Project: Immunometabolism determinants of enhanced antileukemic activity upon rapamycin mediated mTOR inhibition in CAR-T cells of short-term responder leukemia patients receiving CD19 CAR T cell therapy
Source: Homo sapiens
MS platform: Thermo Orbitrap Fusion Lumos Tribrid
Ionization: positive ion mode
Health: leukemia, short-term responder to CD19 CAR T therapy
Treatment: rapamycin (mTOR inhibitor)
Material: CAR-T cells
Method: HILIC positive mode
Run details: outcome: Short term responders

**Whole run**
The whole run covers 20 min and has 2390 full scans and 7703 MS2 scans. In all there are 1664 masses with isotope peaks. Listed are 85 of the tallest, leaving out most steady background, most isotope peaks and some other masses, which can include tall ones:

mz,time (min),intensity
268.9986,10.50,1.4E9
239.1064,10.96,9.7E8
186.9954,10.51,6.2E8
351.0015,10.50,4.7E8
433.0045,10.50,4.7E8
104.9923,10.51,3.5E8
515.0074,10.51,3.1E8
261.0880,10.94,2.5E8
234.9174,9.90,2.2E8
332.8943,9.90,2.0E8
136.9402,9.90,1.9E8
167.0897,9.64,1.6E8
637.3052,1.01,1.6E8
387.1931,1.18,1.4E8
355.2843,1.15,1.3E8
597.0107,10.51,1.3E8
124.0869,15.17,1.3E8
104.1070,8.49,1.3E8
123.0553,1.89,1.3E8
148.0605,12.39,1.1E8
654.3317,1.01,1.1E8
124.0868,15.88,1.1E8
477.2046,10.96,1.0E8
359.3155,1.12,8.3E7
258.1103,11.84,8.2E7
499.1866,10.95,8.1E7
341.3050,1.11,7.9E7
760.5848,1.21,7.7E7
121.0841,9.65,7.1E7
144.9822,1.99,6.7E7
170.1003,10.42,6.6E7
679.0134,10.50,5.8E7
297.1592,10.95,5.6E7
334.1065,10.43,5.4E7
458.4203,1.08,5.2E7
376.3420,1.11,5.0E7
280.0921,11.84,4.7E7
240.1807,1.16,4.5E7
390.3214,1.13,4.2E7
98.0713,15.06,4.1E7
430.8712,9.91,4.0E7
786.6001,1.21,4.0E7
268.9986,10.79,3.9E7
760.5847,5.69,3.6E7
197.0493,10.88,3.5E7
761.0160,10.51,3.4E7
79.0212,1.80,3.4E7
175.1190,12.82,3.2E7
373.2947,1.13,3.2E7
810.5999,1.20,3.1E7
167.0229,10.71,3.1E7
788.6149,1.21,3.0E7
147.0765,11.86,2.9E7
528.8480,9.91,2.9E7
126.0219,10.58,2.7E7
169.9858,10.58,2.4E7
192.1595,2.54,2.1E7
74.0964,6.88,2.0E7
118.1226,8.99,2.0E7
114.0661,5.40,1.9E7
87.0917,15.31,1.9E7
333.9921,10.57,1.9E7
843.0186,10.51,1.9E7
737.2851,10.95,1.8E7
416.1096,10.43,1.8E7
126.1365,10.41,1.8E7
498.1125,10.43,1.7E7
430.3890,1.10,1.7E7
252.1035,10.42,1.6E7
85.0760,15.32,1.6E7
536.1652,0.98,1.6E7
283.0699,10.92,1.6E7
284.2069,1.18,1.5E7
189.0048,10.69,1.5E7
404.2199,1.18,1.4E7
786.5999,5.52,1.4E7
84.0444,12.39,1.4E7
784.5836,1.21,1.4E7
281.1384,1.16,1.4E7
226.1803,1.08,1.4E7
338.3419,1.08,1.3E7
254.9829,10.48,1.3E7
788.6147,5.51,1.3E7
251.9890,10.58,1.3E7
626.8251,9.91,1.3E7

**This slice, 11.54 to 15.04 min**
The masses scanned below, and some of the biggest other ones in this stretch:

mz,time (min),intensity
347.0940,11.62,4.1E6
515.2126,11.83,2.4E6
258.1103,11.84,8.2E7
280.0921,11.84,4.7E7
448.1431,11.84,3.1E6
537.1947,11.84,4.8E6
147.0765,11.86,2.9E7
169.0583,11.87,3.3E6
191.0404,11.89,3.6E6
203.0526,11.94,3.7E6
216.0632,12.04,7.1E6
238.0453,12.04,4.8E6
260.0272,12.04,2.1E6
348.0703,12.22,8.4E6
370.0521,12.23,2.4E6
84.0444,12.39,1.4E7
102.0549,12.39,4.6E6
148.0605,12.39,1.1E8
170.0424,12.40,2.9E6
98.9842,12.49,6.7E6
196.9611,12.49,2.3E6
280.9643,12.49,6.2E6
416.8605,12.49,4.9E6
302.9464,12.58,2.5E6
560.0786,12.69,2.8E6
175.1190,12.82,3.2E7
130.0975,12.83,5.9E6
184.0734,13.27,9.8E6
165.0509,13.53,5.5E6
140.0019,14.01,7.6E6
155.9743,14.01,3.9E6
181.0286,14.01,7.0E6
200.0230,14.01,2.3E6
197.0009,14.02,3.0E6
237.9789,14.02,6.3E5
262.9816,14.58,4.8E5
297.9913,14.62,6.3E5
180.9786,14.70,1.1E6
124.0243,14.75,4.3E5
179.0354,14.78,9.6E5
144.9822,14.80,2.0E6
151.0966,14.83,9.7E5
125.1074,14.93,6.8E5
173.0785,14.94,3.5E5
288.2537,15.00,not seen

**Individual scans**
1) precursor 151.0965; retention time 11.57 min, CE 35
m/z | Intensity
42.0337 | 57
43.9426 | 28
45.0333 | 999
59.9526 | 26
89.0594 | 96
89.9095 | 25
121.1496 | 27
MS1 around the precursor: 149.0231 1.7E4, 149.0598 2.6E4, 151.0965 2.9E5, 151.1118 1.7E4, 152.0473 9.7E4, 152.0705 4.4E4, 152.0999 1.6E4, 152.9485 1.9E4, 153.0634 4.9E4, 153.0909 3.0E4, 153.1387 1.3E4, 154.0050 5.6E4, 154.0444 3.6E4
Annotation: [M+H]+ of C6H14O4; best candidate, uncertain: Triethylene glycol, OCCOCCOCCO. (p = 0.56). Class: Organooxygen compounds.
Chance of each structure for C6H14O4 [M+H]+: Triethylene glycol, OCCOCCOCCO: 0.56; other: 0.44
Peak assignments: m/z 45.0333 C2H5O+; m/z 89.0594 C4H9O2+ loss of C2H6O2

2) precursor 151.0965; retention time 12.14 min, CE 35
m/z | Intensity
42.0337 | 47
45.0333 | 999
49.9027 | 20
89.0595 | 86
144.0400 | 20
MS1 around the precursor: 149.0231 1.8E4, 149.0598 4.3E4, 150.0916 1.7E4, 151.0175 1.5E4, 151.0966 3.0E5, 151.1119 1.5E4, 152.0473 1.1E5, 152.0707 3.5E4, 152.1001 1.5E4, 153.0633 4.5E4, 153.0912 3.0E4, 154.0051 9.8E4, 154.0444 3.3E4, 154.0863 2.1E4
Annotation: [M+H]+ of C6H14O4; best candidate, uncertain: Triethylene glycol, OCCOCCOCCO. (p = 0.56). Class: Organooxygen compounds.
Chance of each structure for C6H14O4 [M+H]+: Triethylene glycol, OCCOCCOCCO: 0.56; other: 0.44
Peak assignments: m/z 45.0333 C2H5O+; m/z 89.0595 C4H9O2+ loss of C2H6O2

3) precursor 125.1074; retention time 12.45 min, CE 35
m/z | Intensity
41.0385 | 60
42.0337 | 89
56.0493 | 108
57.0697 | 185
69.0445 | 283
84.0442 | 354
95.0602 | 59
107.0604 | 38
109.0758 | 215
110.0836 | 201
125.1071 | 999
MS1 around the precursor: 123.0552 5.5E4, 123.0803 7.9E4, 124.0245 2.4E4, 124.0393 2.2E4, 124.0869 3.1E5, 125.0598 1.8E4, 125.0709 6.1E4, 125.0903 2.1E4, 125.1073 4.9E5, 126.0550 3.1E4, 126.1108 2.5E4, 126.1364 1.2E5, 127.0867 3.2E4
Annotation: Ion formula C7H13N2+; adduct and structure open. (p = 1.00). Class: Azoles.
Peak assignments: m/z 41.0385 C3H5+ loss of C4H8N2; m/z 42.0337 C2H4N+ loss of C5H9N; m/z 56.0493 C3H6N+ loss of C4H7N; m/z 57.0697 C4H9+ loss of C3H4N2; m/z 69.0445 C3H5N2+ loss of C4H8; m/z 95.0602 C5H7N2+ loss of C2H6; m/z 109.0758 C6H9N2+ loss of CH4; m/z 125.1071 C7H13N2+ precursor

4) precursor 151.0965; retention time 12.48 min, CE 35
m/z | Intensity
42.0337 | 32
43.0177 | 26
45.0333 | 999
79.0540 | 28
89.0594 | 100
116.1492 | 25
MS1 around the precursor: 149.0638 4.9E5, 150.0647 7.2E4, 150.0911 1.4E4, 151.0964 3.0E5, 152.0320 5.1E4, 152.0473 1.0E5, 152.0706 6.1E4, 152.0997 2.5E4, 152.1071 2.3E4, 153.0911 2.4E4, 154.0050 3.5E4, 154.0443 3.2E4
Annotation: [M+H]+ of C6H14O4; best candidate, uncertain: Triethylene glycol, OCCOCCOCCO. (p = 0.56). Class: Organooxygen compounds.
Chance of each structure for C6H14O4 [M+H]+: Triethylene glycol, OCCOCCOCCO: 0.56; other: 0.44
Peak assignments: m/z 45.0333 C2H5O+; m/z 89.0594 C4H9O2+ loss of C2H6O2

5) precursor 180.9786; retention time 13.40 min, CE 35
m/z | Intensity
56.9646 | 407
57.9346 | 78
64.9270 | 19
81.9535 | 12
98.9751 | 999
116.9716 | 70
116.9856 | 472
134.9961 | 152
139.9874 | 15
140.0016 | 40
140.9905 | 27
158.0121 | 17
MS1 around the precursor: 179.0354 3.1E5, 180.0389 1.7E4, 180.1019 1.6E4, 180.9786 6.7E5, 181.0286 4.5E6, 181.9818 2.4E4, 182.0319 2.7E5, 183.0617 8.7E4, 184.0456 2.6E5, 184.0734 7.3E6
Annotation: Reads as inorganic or metal-containing ion. (p = 0.80) The spectrum may be mixed.

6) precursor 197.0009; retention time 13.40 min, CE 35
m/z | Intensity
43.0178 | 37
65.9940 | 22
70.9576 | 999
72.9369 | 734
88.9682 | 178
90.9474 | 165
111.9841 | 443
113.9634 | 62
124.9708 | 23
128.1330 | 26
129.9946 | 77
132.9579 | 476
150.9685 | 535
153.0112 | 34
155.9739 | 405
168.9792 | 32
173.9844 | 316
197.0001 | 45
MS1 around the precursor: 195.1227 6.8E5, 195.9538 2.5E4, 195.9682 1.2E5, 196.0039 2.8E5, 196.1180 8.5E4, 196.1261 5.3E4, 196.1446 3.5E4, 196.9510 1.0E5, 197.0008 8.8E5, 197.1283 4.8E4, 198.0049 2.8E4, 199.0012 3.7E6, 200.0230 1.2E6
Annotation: Reads as inorganic or metal-containing ion. (p = 0.80)

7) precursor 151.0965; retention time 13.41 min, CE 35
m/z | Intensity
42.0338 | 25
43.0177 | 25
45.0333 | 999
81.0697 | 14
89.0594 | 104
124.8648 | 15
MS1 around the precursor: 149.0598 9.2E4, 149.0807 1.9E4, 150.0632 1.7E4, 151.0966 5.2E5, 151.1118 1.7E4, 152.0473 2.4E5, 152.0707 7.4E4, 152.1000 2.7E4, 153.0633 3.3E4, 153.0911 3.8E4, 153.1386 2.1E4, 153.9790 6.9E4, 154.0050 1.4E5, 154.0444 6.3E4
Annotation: [M+H]+ of C6H14O4; best candidate, uncertain: Triethylene glycol, OCCOCCOCCO. (p = 0.56). Class: Organooxygen compounds.
Chance of each structure for C6H14O4 [M+H]+: Triethylene glycol, OCCOCCOCCO: 0.56; other: 0.44
Peak assignments: m/z 45.0333 C2H5O+; m/z 89.0594 C4H9O2+ loss of C2H6O2

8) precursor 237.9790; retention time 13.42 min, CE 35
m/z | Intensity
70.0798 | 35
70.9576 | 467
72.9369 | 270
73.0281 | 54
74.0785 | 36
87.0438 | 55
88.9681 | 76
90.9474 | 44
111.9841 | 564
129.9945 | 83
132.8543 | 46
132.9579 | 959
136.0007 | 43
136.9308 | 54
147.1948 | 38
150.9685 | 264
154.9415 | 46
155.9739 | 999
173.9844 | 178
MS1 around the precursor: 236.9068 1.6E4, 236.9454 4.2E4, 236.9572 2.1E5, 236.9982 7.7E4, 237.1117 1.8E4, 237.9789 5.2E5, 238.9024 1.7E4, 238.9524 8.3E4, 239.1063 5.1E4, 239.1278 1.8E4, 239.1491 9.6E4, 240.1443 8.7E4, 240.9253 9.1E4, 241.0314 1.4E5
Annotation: Reads as inorganic or metal-containing ion. (p = 0.80)

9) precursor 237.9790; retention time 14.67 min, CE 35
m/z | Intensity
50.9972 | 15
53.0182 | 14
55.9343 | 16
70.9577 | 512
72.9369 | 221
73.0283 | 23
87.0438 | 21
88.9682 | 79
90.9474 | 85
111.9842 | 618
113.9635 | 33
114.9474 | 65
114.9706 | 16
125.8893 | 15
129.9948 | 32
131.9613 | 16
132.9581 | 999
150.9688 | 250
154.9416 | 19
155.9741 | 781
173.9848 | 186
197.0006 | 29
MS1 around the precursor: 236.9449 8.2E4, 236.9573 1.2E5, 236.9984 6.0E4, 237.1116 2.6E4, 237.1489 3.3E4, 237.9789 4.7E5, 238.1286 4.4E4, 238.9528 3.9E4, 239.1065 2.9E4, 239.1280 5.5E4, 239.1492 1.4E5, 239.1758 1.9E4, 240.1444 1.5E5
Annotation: Reads as inorganic or metal-containing ion. (p = 0.80)

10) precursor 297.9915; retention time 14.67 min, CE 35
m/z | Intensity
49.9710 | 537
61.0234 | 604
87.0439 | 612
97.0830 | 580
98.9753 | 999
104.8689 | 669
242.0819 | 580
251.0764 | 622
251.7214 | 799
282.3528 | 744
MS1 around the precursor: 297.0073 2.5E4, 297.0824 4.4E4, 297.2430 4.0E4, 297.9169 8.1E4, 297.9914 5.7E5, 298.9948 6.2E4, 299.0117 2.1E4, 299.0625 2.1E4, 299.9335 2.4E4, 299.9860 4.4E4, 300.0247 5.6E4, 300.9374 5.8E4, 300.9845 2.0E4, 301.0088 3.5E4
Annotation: Reads as inorganic or metal-containing ion. This scan alone may not settle the call. (p = 0.78)

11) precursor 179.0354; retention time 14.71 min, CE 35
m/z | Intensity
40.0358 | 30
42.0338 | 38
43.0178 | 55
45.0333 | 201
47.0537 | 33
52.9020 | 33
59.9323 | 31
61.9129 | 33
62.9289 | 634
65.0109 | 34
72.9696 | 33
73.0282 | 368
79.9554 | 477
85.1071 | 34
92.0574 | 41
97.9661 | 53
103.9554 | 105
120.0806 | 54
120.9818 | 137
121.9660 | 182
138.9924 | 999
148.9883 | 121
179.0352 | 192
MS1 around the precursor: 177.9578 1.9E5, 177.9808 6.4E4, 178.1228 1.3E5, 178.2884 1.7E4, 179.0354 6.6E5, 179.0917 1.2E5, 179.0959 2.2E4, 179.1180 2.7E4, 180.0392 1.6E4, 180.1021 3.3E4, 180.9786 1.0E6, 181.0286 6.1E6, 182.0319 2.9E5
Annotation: Small ions: 73.0282 C3H5O2+, 45.0333 C2H5O+, 43.0178 C2H3O+.

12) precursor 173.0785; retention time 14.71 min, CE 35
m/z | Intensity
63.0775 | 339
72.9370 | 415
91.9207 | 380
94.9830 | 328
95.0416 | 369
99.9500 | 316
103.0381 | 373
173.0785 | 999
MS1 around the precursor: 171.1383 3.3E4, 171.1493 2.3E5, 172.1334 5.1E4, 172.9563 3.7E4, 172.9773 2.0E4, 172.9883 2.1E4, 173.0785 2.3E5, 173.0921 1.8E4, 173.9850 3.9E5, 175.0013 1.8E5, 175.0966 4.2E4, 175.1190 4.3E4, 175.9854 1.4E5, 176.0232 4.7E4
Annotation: Ion formula C6H14NaO4+; adduct and structure open. Another ion of the same compound would help confirm this. Much of the strong signal is not assigned to this ion.

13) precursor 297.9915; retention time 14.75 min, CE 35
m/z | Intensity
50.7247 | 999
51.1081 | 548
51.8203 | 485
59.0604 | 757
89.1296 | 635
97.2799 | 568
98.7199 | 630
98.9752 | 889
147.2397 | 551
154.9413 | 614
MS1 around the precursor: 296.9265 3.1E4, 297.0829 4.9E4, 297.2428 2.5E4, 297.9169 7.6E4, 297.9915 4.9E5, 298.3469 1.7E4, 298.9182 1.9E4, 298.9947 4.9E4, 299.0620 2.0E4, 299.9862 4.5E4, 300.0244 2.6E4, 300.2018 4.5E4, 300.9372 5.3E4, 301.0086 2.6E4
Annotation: Reads as inorganic or metal-containing ion. This scan alone may not settle the call. (p = 0.78)

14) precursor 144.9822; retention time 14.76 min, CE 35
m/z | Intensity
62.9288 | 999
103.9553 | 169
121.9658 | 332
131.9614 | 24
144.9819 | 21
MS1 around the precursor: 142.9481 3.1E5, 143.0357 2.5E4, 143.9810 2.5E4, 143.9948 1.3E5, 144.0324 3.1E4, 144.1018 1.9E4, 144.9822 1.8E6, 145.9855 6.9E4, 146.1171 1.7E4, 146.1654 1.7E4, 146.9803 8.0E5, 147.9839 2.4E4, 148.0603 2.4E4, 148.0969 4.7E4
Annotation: Reads as inorganic or metal-containing ion. (p = 0.80)

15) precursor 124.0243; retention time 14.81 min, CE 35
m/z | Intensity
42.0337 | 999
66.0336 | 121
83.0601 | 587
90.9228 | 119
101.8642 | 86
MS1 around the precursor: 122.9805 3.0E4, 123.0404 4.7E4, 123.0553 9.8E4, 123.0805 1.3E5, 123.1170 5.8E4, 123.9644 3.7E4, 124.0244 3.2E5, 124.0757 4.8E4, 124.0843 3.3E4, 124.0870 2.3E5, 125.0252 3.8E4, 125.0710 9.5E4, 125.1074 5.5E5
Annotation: No annotation. The spectrum may be mixed.

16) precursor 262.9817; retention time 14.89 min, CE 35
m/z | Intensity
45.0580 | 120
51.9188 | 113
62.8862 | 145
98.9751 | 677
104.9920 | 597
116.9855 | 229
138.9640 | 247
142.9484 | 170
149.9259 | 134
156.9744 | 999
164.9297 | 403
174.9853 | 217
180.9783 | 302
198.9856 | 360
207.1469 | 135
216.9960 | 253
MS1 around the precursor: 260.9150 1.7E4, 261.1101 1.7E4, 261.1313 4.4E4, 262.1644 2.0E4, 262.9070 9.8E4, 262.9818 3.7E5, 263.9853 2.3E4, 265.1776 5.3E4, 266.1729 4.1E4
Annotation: Reads as inorganic or metal-containing ion. (p = 0.80)

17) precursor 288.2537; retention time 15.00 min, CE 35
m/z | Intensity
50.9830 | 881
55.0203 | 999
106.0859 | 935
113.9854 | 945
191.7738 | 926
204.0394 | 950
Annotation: Likely formula C16H33NO3 ([M+H]+, ion C16H34NO3+). Much of the strong signal is not assigned to this ion.

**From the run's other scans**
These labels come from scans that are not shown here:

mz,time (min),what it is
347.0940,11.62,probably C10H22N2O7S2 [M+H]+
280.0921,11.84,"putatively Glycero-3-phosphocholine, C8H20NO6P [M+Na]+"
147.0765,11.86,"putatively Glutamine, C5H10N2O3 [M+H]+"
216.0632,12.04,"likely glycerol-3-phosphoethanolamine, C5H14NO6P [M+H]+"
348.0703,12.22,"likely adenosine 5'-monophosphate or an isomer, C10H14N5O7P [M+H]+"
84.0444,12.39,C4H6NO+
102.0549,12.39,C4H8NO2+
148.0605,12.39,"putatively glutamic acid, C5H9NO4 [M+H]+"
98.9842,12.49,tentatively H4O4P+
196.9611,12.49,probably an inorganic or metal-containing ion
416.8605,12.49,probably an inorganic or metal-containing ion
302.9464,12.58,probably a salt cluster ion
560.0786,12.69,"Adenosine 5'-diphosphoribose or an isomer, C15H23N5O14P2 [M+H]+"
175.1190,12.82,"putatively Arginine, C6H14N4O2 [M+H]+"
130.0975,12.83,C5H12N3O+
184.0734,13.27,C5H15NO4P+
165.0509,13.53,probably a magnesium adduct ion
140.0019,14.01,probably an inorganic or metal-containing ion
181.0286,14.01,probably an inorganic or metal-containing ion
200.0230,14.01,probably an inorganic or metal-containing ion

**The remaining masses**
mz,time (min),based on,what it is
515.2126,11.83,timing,probably [2M+H]+ of the molecule that gives 280.0921 (putatively Glycero-3-phosphocholine)
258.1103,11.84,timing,probably [M+H]+ of the molecule that gives 280.0921 (putatively Glycero-3-phosphocholine)
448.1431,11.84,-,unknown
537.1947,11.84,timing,probably [2M+Na]+ of the molecule that gives 280.0921 (putatively Glycero-3-phosphocholine)
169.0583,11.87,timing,probably [M+Na]+ of the molecule that gives 147.0765 (putatively Glutamine)
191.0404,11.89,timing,probably [M+2Na-H]+ of the molecule that gives 147.0765 (putatively Glutamine)
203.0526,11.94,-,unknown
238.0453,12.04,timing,probably [M+Na]+ of the molecule that gives 216.0632 (likely glycerol-3-phosphoethanolamine)
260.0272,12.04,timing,probably [M+2Na-H]+ of the molecule that gives 216.0632 (likely glycerol-3-phosphoethanolamine)
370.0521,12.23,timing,probably [M+Na]+ of the molecule that gives 348.0703 (likely adenosine 5'-monophosphate or an isomer)
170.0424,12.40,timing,probably [M+Na]+ of the molecule that gives 148.0605 (putatively glutamic acid)
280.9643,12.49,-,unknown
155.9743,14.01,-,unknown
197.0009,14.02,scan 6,probably an inorganic or metal-containing ion
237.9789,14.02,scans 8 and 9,probably an inorganic or metal-containing ion
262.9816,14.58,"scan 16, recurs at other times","probably an inorganic or metal-containing ion (perhaps background, or a peak's tail)"
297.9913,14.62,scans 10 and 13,probably an inorganic or metal-containing ion
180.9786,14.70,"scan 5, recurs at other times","probably an inorganic or metal-containing ion (perhaps background, or a peak's tail)"
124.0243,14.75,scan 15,unknown
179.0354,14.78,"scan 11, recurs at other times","unknown (perhaps background, or a peak's tail)"
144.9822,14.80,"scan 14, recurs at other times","probably an inorganic or metal-containing ion (perhaps background, or a peak's tail)"
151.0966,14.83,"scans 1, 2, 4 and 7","tentatively Triethylene glycol, C6H14O4 [M+H]+, usually a lab contaminant"
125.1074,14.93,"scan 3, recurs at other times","C7H13N2+ (perhaps background, or a peak's tail)"
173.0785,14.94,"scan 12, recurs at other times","probably C6H14NaO4+ (the spectrum may be mixed) (perhaps background, or a peak's tail)"
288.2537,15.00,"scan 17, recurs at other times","probably C16H33NO3 [M+H]+ (the spectrum may be mixed) (not in the survey scan, so doubtful) (perhaps background, or a peak's tail)"

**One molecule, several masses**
- At 11.84 min, 4 masses probably come from one molecule, putatively Glycero-3-phosphocholine (C8H20NO6P): 280.0921 [M+Na]+, 258.1103 [M+H]+, 515.2126 [2M+H]+ and 537.1947 [2M+Na]+.
- At 11.86 min, 3 masses probably come from one molecule, putatively Glutamine (C5H10N2O3): 147.0765 [M+H]+, 169.0583 [M+Na]+ and 191.0404 [M+2Na-H]+.
- At 12.04 min, 3 masses probably come from one molecule, likely glycerol-3-phosphoethanolamine (C5H14NO6P): 216.0632 [M+H]+, 238.0453 [M+Na]+ and 260.0272 [M+2Na-H]+.
- At 12.22 min, 2 masses probably come from one molecule, likely adenosine 5'-monophosphate or an isomer (C10H14N5O7P): 348.0703 [M+H]+ and 370.0521 [M+Na]+.
- At 12.39 min, 2 masses probably come from one molecule, putatively glutamic acid (C5H9NO4): 148.0605 [M+H]+ and 170.0424 [M+Na]+.